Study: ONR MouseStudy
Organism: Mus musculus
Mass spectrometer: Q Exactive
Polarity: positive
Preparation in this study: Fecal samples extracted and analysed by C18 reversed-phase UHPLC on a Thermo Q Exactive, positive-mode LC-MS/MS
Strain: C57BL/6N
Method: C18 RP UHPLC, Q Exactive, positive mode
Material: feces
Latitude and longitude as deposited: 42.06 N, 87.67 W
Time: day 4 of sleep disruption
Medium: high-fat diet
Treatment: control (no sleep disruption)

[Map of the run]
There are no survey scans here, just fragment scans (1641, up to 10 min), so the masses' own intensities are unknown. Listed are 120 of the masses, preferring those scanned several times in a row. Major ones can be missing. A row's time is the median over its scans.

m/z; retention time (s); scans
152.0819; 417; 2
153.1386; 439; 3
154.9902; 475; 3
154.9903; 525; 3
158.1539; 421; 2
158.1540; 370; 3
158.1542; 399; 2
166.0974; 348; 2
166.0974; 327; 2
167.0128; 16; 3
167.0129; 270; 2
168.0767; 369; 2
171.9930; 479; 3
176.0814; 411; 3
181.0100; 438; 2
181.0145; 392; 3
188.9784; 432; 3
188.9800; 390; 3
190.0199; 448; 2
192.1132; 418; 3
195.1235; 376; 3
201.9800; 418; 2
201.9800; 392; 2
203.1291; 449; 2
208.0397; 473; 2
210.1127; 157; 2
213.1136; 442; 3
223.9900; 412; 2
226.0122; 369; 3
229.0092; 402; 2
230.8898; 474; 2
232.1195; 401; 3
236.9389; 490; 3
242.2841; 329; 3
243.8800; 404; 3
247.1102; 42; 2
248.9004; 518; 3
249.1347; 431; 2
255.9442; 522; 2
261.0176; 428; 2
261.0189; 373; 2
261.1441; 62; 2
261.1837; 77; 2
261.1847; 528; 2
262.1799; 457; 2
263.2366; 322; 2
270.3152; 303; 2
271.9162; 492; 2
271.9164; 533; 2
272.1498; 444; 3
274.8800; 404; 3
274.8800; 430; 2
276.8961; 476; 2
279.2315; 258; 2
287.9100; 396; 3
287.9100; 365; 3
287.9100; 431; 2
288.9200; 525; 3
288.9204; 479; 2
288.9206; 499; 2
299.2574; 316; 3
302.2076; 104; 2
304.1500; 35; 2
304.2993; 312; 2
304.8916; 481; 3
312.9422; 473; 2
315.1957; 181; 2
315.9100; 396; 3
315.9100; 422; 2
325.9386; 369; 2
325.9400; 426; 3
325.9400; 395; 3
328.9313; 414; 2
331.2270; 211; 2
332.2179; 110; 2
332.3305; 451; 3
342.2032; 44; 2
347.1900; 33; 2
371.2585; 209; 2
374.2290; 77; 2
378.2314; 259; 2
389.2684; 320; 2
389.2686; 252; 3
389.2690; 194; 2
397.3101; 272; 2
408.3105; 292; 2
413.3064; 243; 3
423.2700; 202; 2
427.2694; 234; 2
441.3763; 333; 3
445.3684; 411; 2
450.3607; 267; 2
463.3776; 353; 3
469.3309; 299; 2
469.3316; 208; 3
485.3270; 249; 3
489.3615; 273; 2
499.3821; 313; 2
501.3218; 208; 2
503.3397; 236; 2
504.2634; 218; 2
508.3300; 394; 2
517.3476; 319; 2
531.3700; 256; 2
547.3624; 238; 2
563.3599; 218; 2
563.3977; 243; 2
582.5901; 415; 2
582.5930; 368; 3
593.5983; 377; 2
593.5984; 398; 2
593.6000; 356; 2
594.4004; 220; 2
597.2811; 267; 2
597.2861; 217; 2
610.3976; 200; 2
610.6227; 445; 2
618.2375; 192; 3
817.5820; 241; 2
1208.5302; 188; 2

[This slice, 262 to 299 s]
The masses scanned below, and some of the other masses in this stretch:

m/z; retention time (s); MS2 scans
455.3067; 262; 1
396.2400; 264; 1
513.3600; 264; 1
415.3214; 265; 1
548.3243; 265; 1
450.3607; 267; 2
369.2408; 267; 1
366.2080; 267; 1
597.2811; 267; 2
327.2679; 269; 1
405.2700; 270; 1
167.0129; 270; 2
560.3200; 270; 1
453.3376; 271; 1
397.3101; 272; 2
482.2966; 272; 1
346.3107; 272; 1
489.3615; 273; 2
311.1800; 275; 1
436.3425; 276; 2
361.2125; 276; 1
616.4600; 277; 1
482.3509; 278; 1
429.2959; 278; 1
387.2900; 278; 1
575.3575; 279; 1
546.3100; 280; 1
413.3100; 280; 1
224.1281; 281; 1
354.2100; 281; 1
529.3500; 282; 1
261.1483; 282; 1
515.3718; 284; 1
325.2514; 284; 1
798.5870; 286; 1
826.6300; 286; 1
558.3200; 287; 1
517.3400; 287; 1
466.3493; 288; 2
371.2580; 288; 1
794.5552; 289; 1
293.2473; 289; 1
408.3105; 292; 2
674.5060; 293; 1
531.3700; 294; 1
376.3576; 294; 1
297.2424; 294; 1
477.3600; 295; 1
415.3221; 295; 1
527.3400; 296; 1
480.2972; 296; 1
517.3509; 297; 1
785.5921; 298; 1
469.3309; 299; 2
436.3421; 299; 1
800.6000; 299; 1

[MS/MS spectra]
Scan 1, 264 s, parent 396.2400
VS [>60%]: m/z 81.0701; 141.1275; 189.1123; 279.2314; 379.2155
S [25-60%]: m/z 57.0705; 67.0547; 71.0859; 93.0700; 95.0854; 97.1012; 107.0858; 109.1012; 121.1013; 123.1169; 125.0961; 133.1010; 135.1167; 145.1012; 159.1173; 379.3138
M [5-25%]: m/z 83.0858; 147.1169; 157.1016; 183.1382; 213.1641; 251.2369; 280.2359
Best ion formula, uncertain: C18H38NO6S+.
Ranked candidates for C18H34O6S [M+NH4]+: CCCCCCCCC(=O)C(CCCCCCCC(=O)O)S(=O)(=O)O (in silico), p=0.12; 8-(3-octyloxiran-2-yl)-8-sulfooctanoic acid, CCCCCCCCC1OC1C(CCCCCCC(=O)O)S(=O)(=O)O, p=0.07; 9-(3-heptyloxiran-2-yl)-9-sulfononanoic acid, CCCCCCCC1OC1C(CCCCCCCC(=O)O)S(=O)(=O)O, p=0.04; something else, p=0.77
Peaks: 379.2155 = C18H35O6S+ (loss of NH3); 251.2369 = C17H31O+; 213.1641 = C16H21+; 189.1123 = C9H17O4+; 183.1382 = C11H19O2+; 159.1173 = C12H15+; 157.1016 = C12H13+; 147.1169 = C11H15+; 145.1012 = C11H13+; 141.1275 = C9H17O+; 135.1167 = C10H15+; 133.1010 = C10H13+; 125.0961 = C8H13O+; 123.1169 = C9H15+; 121.1013 = C9H13+; 109.1012 = C8H13+; 107.0858 = C8H11+; 97.1012 = C7H13+; 95.0854 = C7H11+; 93.0700 = C7H9+; 83.0858 = C6H11+; 81.0701 = C6H9+; 71.0859 = C5H11+; 67.0547 = C5H7+; 57.0705 = C4H9+

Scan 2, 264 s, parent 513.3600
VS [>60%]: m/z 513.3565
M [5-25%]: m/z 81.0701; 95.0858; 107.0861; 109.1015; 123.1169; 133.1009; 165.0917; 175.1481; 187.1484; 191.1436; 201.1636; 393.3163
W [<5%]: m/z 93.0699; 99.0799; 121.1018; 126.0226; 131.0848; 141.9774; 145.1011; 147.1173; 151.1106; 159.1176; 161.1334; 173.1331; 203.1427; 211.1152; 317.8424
Best ion formula, uncertain: C32H49O5+.
Ranked candidates for C32H48O5 [M+H]+: AKBA, CC(=O)OC1CCC2(C)C(CCC3(C)C2C(=O)C=C2C4C(C)C(C)CCC4(C)CCC23C)C1(C)C(=O)O, p=0.07; CC(=O)OCC12CCC(C3(C)CO3)C1C1CCC3C4(C)CCC(=O)C(C)(C=O)C4CCC3(C)C1(C)CC2, p=0.03; something else, p=0.90
Peaks: 513.3565 = C32H49O5+ (precursor); 393.3163 = C28H41O+ (loss of C4H8O4); 203.1427 = C14H19O+; 201.1636 = C15H21+; 191.1436 = C13H19O+; 187.1484 = C14H19+; 175.1481 = C13H19+; 173.1331 = C13H17+; 165.0917 = C10H13O2+; 161.1334 = C12H17+; 159.1176 = C12H15+; 147.1173 = C11H15+; 145.1011 = C11H13+; 133.1009 = C10H13+; 131.0848 = C10H11+; 123.1169 = C9H15+; 121.1018 = C9H13+; 109.1015 = C8H13+; 107.0861 = C8H11+; 99.0799 = C6H11O+; 95.0858 = C7H11+; 93.0699 = C7H9+; 81.0701 = C6H9+

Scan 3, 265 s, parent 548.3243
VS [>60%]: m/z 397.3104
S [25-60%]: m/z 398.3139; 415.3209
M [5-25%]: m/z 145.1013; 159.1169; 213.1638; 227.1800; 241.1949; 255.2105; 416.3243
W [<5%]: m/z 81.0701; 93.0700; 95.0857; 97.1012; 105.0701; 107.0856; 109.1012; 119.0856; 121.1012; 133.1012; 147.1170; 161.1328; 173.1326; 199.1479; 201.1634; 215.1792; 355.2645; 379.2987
Ion C27H50NO8S+, likely [M+NH4]+ of C27H46O8S; structure open.

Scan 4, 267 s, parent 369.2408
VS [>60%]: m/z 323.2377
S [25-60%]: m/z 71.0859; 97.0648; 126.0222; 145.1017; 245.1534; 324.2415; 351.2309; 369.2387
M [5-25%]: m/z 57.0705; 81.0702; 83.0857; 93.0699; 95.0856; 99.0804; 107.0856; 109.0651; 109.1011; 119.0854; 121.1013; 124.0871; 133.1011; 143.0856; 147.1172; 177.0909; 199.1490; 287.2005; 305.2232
Best ion formula, uncertain: C24H33O3+. May be an in-source fragment.
Peaks: 369.2387 = C24H33O3+ (precursor); 351.2309 = C24H31O2+ (loss of H2O); 323.2377 = C23H31O+ (loss of CH2O2); 287.2005 = C19H27O2+ (loss of C5H6O); 245.1534 = C16H21O2+ (loss of C8H12O); 199.1490 = C15H19+ (loss of C9H14O3); 177.0909 = C11H13O2+ (loss of C13H20O); 147.1172 = C11H15+; 145.1017 = C11H13+; 143.0856 = C11H11+; 133.1011 = C10H13+; 121.1013 = C9H13+; 119.0854 = C9H11+; 109.1011 = C8H13+; 109.0651 = C7H9O+; 107.0856 = C8H11+; 99.0804 = C6H11O+; 97.0648 = C6H9O+; 95.0856 = C7H11+; 93.0699 = C7H9+; 83.0857 = C6H11+; 81.0702 = C6H9+; 71.0859 = C5H11+; 57.0705 = C4H9+

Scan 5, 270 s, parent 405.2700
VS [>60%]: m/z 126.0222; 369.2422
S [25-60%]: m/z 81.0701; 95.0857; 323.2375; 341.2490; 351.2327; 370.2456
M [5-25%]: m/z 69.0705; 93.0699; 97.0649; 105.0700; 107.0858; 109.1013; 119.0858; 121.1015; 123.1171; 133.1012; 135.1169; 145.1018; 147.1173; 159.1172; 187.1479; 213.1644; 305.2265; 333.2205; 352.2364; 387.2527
Low-mass fragments fit 159.1172 C12H15+, 147.1173 C11H15+, 145.1018 C11H13+, 135.1169 C10H15+, 133.1012 C10H13+, 123.1171 C9H15+, 121.1015 C9H13+, 119.0858 C9H11+, 109.1013 C8H13+, 107.0858 C8H11+, 105.0700 C8H9+, 95.0857 C7H11+, 93.0699 C7H9+, 81.0701 C6H9+, 69.0705 C5H9+. Formula: undetermined. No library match.

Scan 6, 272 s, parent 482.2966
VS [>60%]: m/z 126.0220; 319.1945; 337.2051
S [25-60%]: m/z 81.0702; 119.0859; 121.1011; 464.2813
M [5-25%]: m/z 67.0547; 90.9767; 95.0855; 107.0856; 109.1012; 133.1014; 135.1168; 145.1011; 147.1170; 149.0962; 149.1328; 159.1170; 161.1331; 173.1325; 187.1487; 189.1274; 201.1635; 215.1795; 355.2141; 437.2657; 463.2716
Low-mass fragments fit 173.1325 C13H17+, 161.1331 C12H17+, 159.1170 C12H15+, 149.1328 C11H17+, 147.1170 C11H15+, 145.1011 C11H13+, 135.1168 C10H15+, 133.1014 C10H13+, 121.1011 C9H13+, 119.0859 C9H11+, 109.1012 C8H13+, 107.0856 C8H11+, 95.0855 C7H11+, 81.0702 C6H9+, 67.0547 C5H7+. Formula: undetermined. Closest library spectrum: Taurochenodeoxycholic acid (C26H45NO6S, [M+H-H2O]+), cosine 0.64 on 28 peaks; too weak to name it.

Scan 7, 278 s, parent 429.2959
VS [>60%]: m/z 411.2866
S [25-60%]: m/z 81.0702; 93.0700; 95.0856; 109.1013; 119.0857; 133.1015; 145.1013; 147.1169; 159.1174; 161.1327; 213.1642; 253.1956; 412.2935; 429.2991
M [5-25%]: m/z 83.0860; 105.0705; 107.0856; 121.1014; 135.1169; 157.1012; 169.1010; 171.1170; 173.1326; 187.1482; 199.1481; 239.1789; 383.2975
Losses from the precursor: H2O to 411.2866. Formula candidates: C22H41N2O6+ 0.75; C25H42NaO4+ 0.16. If right, neutral C22H40N2O6, [M+H]+. If C22H41N2O6+: peaks explained: 411.2866 C22H39N2O5+, 253.1956 C19H25+, 213.1642 C16H21+, 199.1481 C15H19+, 187.1482 C14H19+, 173.1326 C13H17+, 171.1170 C13H15+, 169.1010 C13H13+, 161.1327 C12H17+, 159.1174 C12H15+, 157.1012 C12H13+, 147.1169 C11H15+, 145.1013 C11H13+, 135.1169 C10H15+, 133.1015 C10H13+, 121.1014 C9H13+, 119.0857 C9H11+, 109.1013 C8H13+, 107.0856 C8H11+, 105.0705 C8H9+, 95.0856 C7H11+, 93.0700 C7H9+, 83.0860 C6H11+, 81.0702 C6H9+. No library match. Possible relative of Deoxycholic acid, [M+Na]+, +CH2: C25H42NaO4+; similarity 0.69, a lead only.

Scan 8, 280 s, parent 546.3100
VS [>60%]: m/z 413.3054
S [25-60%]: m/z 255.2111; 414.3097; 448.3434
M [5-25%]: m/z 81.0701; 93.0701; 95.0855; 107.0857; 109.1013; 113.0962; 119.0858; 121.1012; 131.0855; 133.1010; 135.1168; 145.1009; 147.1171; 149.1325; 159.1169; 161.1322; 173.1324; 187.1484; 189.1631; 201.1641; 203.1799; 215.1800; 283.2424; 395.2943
Low-mass fragments fit 173.1324 C13H17+, 161.1322 C12H17+, 159.1169 C12H15+, 149.1325 C11H17+, 147.1171 C11H15+, 145.1009 C11H13+, 135.1168 C10H15+, 133.1010 C10H13+, 131.0855 C10H11+, 121.1012 C9H13+, 119.0858 C9H11+, 109.1013 C8H13+, 107.0857 C8H11+, 95.0855 C7H11+, 93.0701 C7H9+, 81.0701 C6H9+. Formula: undetermined. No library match.

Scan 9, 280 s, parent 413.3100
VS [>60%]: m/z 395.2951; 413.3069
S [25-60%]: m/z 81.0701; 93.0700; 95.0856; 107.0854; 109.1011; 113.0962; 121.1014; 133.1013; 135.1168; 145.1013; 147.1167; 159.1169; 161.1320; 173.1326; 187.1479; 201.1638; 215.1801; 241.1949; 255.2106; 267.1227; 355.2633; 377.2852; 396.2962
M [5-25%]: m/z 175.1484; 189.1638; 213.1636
Low-mass fragments fit 173.1326 C13H17+, 161.1320 C12H17+, 159.1169 C12H15+, 147.1167 C11H15+, 145.1013 C11H13+, 135.1168 C10H15+, 133.1013 C10H13+, 121.1014 C9H13+, 109.1011 C8H13+, 107.0854 C8H11+, 95.0856 C7H11+, 93.0700 C7H9+, 81.0701 C6H9+. Formula: undetermined. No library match.

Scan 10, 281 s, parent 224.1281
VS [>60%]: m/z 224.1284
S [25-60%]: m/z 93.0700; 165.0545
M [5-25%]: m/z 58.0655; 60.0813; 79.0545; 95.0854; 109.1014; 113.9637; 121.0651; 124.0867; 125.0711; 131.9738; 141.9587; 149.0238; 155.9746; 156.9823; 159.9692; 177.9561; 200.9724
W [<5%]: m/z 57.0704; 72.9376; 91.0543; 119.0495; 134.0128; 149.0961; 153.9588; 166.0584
Best ion formula, uncertain: C12H18NO3+.

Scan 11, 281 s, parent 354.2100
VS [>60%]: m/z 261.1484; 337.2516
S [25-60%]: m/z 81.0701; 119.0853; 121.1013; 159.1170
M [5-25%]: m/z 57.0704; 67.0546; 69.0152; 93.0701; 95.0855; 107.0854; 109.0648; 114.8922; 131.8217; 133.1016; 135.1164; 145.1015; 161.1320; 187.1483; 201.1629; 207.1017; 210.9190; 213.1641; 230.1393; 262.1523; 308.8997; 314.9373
Best ion formula, uncertain: C19H32NO3S+.
Peaks: 261.1484 = C16H21O3+; 213.1641 = C16H21+; 207.1017 = C12H15O3+ (loss of C7H17NS); 201.1629 = C15H21+ (loss of C4H11NO3S); 187.1483 = C14H19+ (loss of C5H13NO3S); 161.1320 = C12H17+ (loss of C7H15NO3S); 159.1170 = C12H15+ (loss of C7H17NO3S); 145.1015 = C11H13+; 135.1164 = C10H15+; 133.1016 = C10H13+; 121.1013 = C9H13+; 119.0853 = C9H11+; 109.0648 = C7H9O+; 107.0854 = C8H11+; 95.0855 = C7H11+; 93.0701 = C7H9+; 81.0701 = C6H9+; 67.0546 = C5H7+; 57.0704 = C4H9+

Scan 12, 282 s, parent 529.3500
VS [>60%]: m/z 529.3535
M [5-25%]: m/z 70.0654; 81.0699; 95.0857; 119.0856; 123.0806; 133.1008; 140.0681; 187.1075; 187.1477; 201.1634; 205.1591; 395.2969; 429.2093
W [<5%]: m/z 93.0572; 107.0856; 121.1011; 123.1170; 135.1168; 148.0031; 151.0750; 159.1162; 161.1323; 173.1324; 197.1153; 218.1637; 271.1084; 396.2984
Low-mass fragments fit 173.1324 C13H17+, 161.1323 C12H17+, 159.1162 C12H15+, 135.1168 C10H15+, 133.1008 C10H13+, 123.1170 C9H15+, 121.1011 C9H13+, 119.0856 C9H11+, 107.0856 C8H11+, 95.0857 C7H11+, 81.0699 C6H9+, 70.0654 C4H8N+. Commonly read as 70.0654 (proline immonium), though other structures fit. Formula: undetermined. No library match.

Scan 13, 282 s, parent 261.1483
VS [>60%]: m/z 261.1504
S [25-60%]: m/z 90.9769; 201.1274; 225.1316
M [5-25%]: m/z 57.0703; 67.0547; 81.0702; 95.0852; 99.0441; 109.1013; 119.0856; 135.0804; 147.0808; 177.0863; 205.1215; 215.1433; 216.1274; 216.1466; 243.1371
Ion C16H21O3+, likely [M+H]+ of C16H20O3; structure open.
Peaks: 261.1504 = C16H21O3+ (precursor); 243.1371 = C16H19O2+ (loss of H2O); 215.1433 = C15H19O+ (loss of CH2O2); 205.1215 = C13H17O2+ (loss of C3H4O); 201.1274 = C14H17O+ (loss of C2H4O2); 147.0808 = C10H11O+ (loss of C6H10O2); 135.0804 = C9H11O+ (loss of C7H10O2); 119.0856 = C9H11+ (loss of C7H10O3); 109.1013 = C8H13+ (loss of C8H8O3); 99.0441 = C5H7O2+ (loss of C11H14O); 95.0852 = C7H11+ (loss of C9H10O3); 81.0702 = C6H9+ (loss of C10H12O3); 67.0547 = C5H7+ (loss of C11H14O3); 57.0703 = C4H9+

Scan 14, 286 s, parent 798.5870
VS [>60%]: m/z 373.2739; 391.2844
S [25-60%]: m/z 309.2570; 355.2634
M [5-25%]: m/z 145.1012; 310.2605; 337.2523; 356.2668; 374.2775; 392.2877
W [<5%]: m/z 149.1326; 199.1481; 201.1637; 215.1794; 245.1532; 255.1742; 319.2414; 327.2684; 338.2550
[2M+NH4]+ of C24H38O4; probably 12-Ketolithocholic acid, CC(CCC(=O)O)C1CCC2C3CCC4CC(O)CCC4(C)C3CC(=O)C12C or a near isomer. This ion alone may not settle the call.
Peaks: 391.2844 = C24H39O4+; 373.2739 = C24H37O3+; 355.2634 = C24H35O2+; 337.2523 = C24H33O+; 309.2570 = C23H33+; 149.1326 = C11H17+; 145.1012 = C11H13+

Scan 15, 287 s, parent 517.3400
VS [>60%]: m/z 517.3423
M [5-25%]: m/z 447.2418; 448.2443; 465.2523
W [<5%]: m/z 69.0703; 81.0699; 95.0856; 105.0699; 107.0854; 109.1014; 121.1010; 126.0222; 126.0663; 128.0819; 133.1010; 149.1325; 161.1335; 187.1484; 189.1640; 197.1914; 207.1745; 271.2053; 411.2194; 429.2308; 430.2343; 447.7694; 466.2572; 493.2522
Low-mass fragments fit 161.1335 C12H17+, 149.1325 C11H17+, 133.1010 C10H13+, 121.1010 C9H13+, 109.1014 C8H13+, 107.0854 C8H11+, 105.0699 C8H9+, 95.0856 C7H11+, 81.0699 C6H9+, 69.0703 C5H9+. Formula: undetermined. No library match.

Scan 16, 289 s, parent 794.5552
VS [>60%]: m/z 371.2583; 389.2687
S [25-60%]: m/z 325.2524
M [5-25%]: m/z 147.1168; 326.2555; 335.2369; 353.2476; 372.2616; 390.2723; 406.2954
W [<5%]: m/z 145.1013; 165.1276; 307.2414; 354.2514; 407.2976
Ion C48H76NO8+, likely [2M+NH4]+ of C24H36O4; structure open. This ion alone may not settle the call.
Peaks: 406.2954 = C24H40NO4+; 389.2687 = C24H37O4+; 371.2583 = C24H35O3+; 353.2476 = C24H33O2+; 335.2369 = C24H31O+; 325.2524 = C23H33O+; 147.1168 = C11H15+

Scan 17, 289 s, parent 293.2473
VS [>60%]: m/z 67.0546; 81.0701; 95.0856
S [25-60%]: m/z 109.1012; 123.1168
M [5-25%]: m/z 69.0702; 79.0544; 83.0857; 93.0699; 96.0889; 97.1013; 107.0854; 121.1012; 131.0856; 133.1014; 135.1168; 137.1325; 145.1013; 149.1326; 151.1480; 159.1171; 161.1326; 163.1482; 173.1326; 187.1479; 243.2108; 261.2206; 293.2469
Tentatively the lipid FA 18:3 methyl ester (C19H32O2, [M+H]+).
Peaks: 293.2469 = C19H33O2+ (precursor); 261.2206 = C18H29O+ (loss of CH4O); 243.2108 = C18H27+; 163.1482 = C12H19+ (loss of C7H14O2); 161.1326 = C12H17+ (loss of C7H16O2); 159.1171 = C12H15+; 151.1480 = C11H19+ (loss of C8H14O2); 149.1326 = C11H17+ (loss of C8H16O2); 145.1013 = C11H13+; 137.1325 = C10H17+ (loss of C9H16O2); 135.1168 = C10H15+ (loss of C9H18O2); 133.1014 = C10H13+ (loss of C9H20O2); 131.0856 = C10H11+; 123.1168 = C9H15+ (loss of C10H18O2); 121.1012 = C9H13+ (loss of C10H20O2); 109.1012 = C8H13+ (loss of C11H20O2); 107.0854 = C8H11+ (loss of C11H22O2); 97.1013 = C7H13+ (loss of C12H20O2); 95.0856 = C7H11+ (loss of C12H22O2); 93.0699 = C7H9+; 83.0857 = C6H11+; 81.0701 = C6H9+; 79.0544 = C6H7+; 69.0702 = C5H9+; 67.0546 = C5H7+

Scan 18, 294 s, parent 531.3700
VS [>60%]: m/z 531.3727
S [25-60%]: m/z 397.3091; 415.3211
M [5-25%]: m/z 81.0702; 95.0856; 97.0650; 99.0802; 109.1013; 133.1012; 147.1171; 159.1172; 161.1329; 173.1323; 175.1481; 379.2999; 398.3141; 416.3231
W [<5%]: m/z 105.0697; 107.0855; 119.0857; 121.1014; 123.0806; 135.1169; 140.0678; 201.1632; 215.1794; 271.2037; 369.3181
Low-mass fragments fit 173.1323 C13H17+, 161.1329 C12H17+, 159.1172 C12H15+, 147.1171 C11H15+, 135.1169 C10H15+, 133.1012 C10H13+, 121.1014 C9H13+, 119.0857 C9H11+, 109.1013 C8H13+, 107.0855 C8H11+, 105.0697 C8H9+, 95.0856 C7H11+, 81.0702 C6H9+. Formula: undetermined. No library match.

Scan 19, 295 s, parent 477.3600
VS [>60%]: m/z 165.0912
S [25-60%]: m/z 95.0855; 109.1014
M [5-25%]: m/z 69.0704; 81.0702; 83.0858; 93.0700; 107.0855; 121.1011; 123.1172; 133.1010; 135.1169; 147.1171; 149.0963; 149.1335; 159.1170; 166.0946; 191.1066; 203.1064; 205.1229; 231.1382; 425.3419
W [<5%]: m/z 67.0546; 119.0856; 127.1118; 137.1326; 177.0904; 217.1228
Ion C29H49O5+, likely [M+H]+ of C29H48O5; structure open.
Ranked candidates for C29H48O5 [M+H]+: CC1=C(C)C(=O)C(CCC(C)(O)CCCC(C)CCCC(C)CCCC(C)C(=O)O)=C(C)C1=O, p=0.20; something else, p=0.80
Peaks: 231.1382 = C15H19O2+; 217.1228 = C14H17O2+; 205.1229 = C13H17O2+; 203.1064 = C13H15O2+; 191.1066 = C12H15O2+; 177.0904 = C11H13O2+; 165.0912 = C10H13O2+; 159.1170 = C12H15+; 149.1335 = C11H17+; 149.0963 = C10H13O+; 147.1171 = C11H15+; 137.1326 = C10H17+; 135.1169 = C10H15+; 133.1010 = C10H13+; 123.1172 = C9H15+; 121.1011 = C9H13+; 119.0856 = C9H11+; 109.1014 = C8H13+; 107.0855 = C8H11+; 95.0855 = C7H11+; 93.0700 = C7H9+; 83.0858 = C6H11+; 81.0702 = C6H9+; 69.0704 = C5H9+; 67.0546 = C5H7+

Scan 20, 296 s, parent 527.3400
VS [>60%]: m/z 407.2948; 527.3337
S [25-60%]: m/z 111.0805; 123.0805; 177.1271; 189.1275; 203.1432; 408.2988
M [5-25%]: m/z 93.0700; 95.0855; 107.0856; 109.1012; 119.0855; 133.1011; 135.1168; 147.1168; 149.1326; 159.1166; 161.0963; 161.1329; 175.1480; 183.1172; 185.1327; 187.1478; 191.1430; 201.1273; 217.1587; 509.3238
Low-mass fragments fit 161.1329 C12H17+, 159.1166 C12H15+, 149.1326 C11H17+, 147.1168 C11H15+, 135.1168 C10H15+, 133.1011 C10H13+, 119.0855 C9H11+, 109.1012 C8H13+, 107.0856 C8H11+, 95.0855 C7H11+, 93.0700 C7H9+. Formula candidates: C29H51O6S+ 0.29; C32H47O6+ 0.15. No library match.

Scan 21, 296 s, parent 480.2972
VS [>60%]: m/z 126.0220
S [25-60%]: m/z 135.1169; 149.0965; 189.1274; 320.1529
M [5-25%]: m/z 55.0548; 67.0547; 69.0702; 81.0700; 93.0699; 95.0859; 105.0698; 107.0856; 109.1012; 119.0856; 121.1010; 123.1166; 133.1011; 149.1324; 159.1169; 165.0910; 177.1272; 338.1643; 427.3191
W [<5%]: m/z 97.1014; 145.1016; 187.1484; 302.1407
Best ion formula, uncertain: C26H42NO7+. This spectrum alone may not be enough to confirm it.
Peaks: 189.1274 = C13H17O+; 187.1484 = C14H19+; 177.1272 = C12H17O+; 165.0910 = C10H13O2+; 159.1169 = C12H15+; 149.1324 = C11H17+; 149.0965 = C10H13O+; 145.1016 = C11H13+; 135.1169 = C10H15+; 133.1011 = C10H13+; 123.1166 = C9H15+; 121.1010 = C9H13+; 119.0856 = C9H11+; 109.1012 = C8H13+; 107.0856 = C8H11+; 105.0698 = C8H9+; 97.1014 = C7H13+; 95.0859 = C7H11+; 93.0699 = C7H9+; 81.0700 = C6H9+; 69.0702 = C5H9+; 67.0547 = C5H7+; 55.0548 = C4H7+

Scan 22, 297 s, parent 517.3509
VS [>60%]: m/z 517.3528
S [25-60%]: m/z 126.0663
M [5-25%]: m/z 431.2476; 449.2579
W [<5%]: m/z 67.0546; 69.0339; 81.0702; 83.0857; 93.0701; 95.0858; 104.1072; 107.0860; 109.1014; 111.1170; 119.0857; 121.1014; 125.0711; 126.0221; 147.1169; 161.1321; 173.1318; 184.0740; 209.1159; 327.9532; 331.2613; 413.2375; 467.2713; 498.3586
Best ion formula, uncertain: C31H49O6+. This scan alone may not settle the call.

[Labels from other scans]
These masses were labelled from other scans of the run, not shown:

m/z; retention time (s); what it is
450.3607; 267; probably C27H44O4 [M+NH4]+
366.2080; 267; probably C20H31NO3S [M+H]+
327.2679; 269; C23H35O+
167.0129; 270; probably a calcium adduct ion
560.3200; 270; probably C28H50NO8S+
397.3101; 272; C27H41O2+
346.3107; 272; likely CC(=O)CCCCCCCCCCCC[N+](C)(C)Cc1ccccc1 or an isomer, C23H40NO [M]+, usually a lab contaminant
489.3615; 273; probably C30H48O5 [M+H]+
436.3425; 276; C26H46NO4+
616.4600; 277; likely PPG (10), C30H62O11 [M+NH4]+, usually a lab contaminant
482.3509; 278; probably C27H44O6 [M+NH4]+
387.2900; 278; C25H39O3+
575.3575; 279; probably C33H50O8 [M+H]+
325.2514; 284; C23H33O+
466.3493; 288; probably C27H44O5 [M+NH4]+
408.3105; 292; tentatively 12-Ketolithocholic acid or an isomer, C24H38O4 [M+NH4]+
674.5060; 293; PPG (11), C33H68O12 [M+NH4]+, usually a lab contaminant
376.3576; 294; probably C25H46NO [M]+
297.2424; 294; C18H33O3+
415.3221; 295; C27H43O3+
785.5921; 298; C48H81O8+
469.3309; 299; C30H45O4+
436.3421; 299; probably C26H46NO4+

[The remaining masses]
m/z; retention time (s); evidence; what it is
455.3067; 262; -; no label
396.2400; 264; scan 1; tentatively C18H38NO6S+
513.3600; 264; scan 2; tentatively C32H49O5+
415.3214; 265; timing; probably [M+H-H2O]+ of the molecule that gives 450.3607 (C27H44O4)
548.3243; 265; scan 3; probably C27H46O8S [M+NH4]+
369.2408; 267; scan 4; tentatively C24H33O3+
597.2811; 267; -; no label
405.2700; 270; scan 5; no label
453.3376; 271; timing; probably [M+H-2H2O]+ of the molecule that gives 489.3615 (C30H48O5)
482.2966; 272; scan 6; no label
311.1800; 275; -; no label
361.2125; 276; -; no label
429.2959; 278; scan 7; no label
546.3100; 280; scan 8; no label
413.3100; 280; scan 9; no label
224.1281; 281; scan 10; tentatively C12H18NO3+
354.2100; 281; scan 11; tentatively C19H32NO3S+
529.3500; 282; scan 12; no label
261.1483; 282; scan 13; probably C16H20O3 [M+H]+
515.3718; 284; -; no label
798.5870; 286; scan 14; likely 12-Ketolithocholic acid or an isomer, C24H38O4 [2M+NH4]+
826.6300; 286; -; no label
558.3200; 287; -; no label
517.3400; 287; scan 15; no label
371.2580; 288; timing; probably [M+H-H2O]+ of the molecule that gives 794.5552 (C24H36O4)
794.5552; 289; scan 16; probably C24H36O4 [2M+NH4]+
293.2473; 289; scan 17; tentatively FA 18:3 methyl ester, C19H32O2 [M+H]+
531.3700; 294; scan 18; no label
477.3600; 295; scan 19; probably C29H48O5 [M+H]+
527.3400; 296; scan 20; no label
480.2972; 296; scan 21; tentatively C26H42NO7+
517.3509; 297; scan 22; tentatively C31H49O6+
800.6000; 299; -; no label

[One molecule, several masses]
- At 267 s, 2 masses probably come from one molecule, C27H44O4: 450.3607 [M+NH4]+ and 415.3214 [M+H-H2O]+.
- At 273 s, 2 masses probably come from one molecule, C30H48O5: 489.3615 [M+H]+ and 453.3376 [M+H-2H2O]+.
- At 289 s, 2 masses probably come from one molecule, C24H36O4: 794.5552 [2M+NH4]+ and 371.2580 [M+H-H2O]+.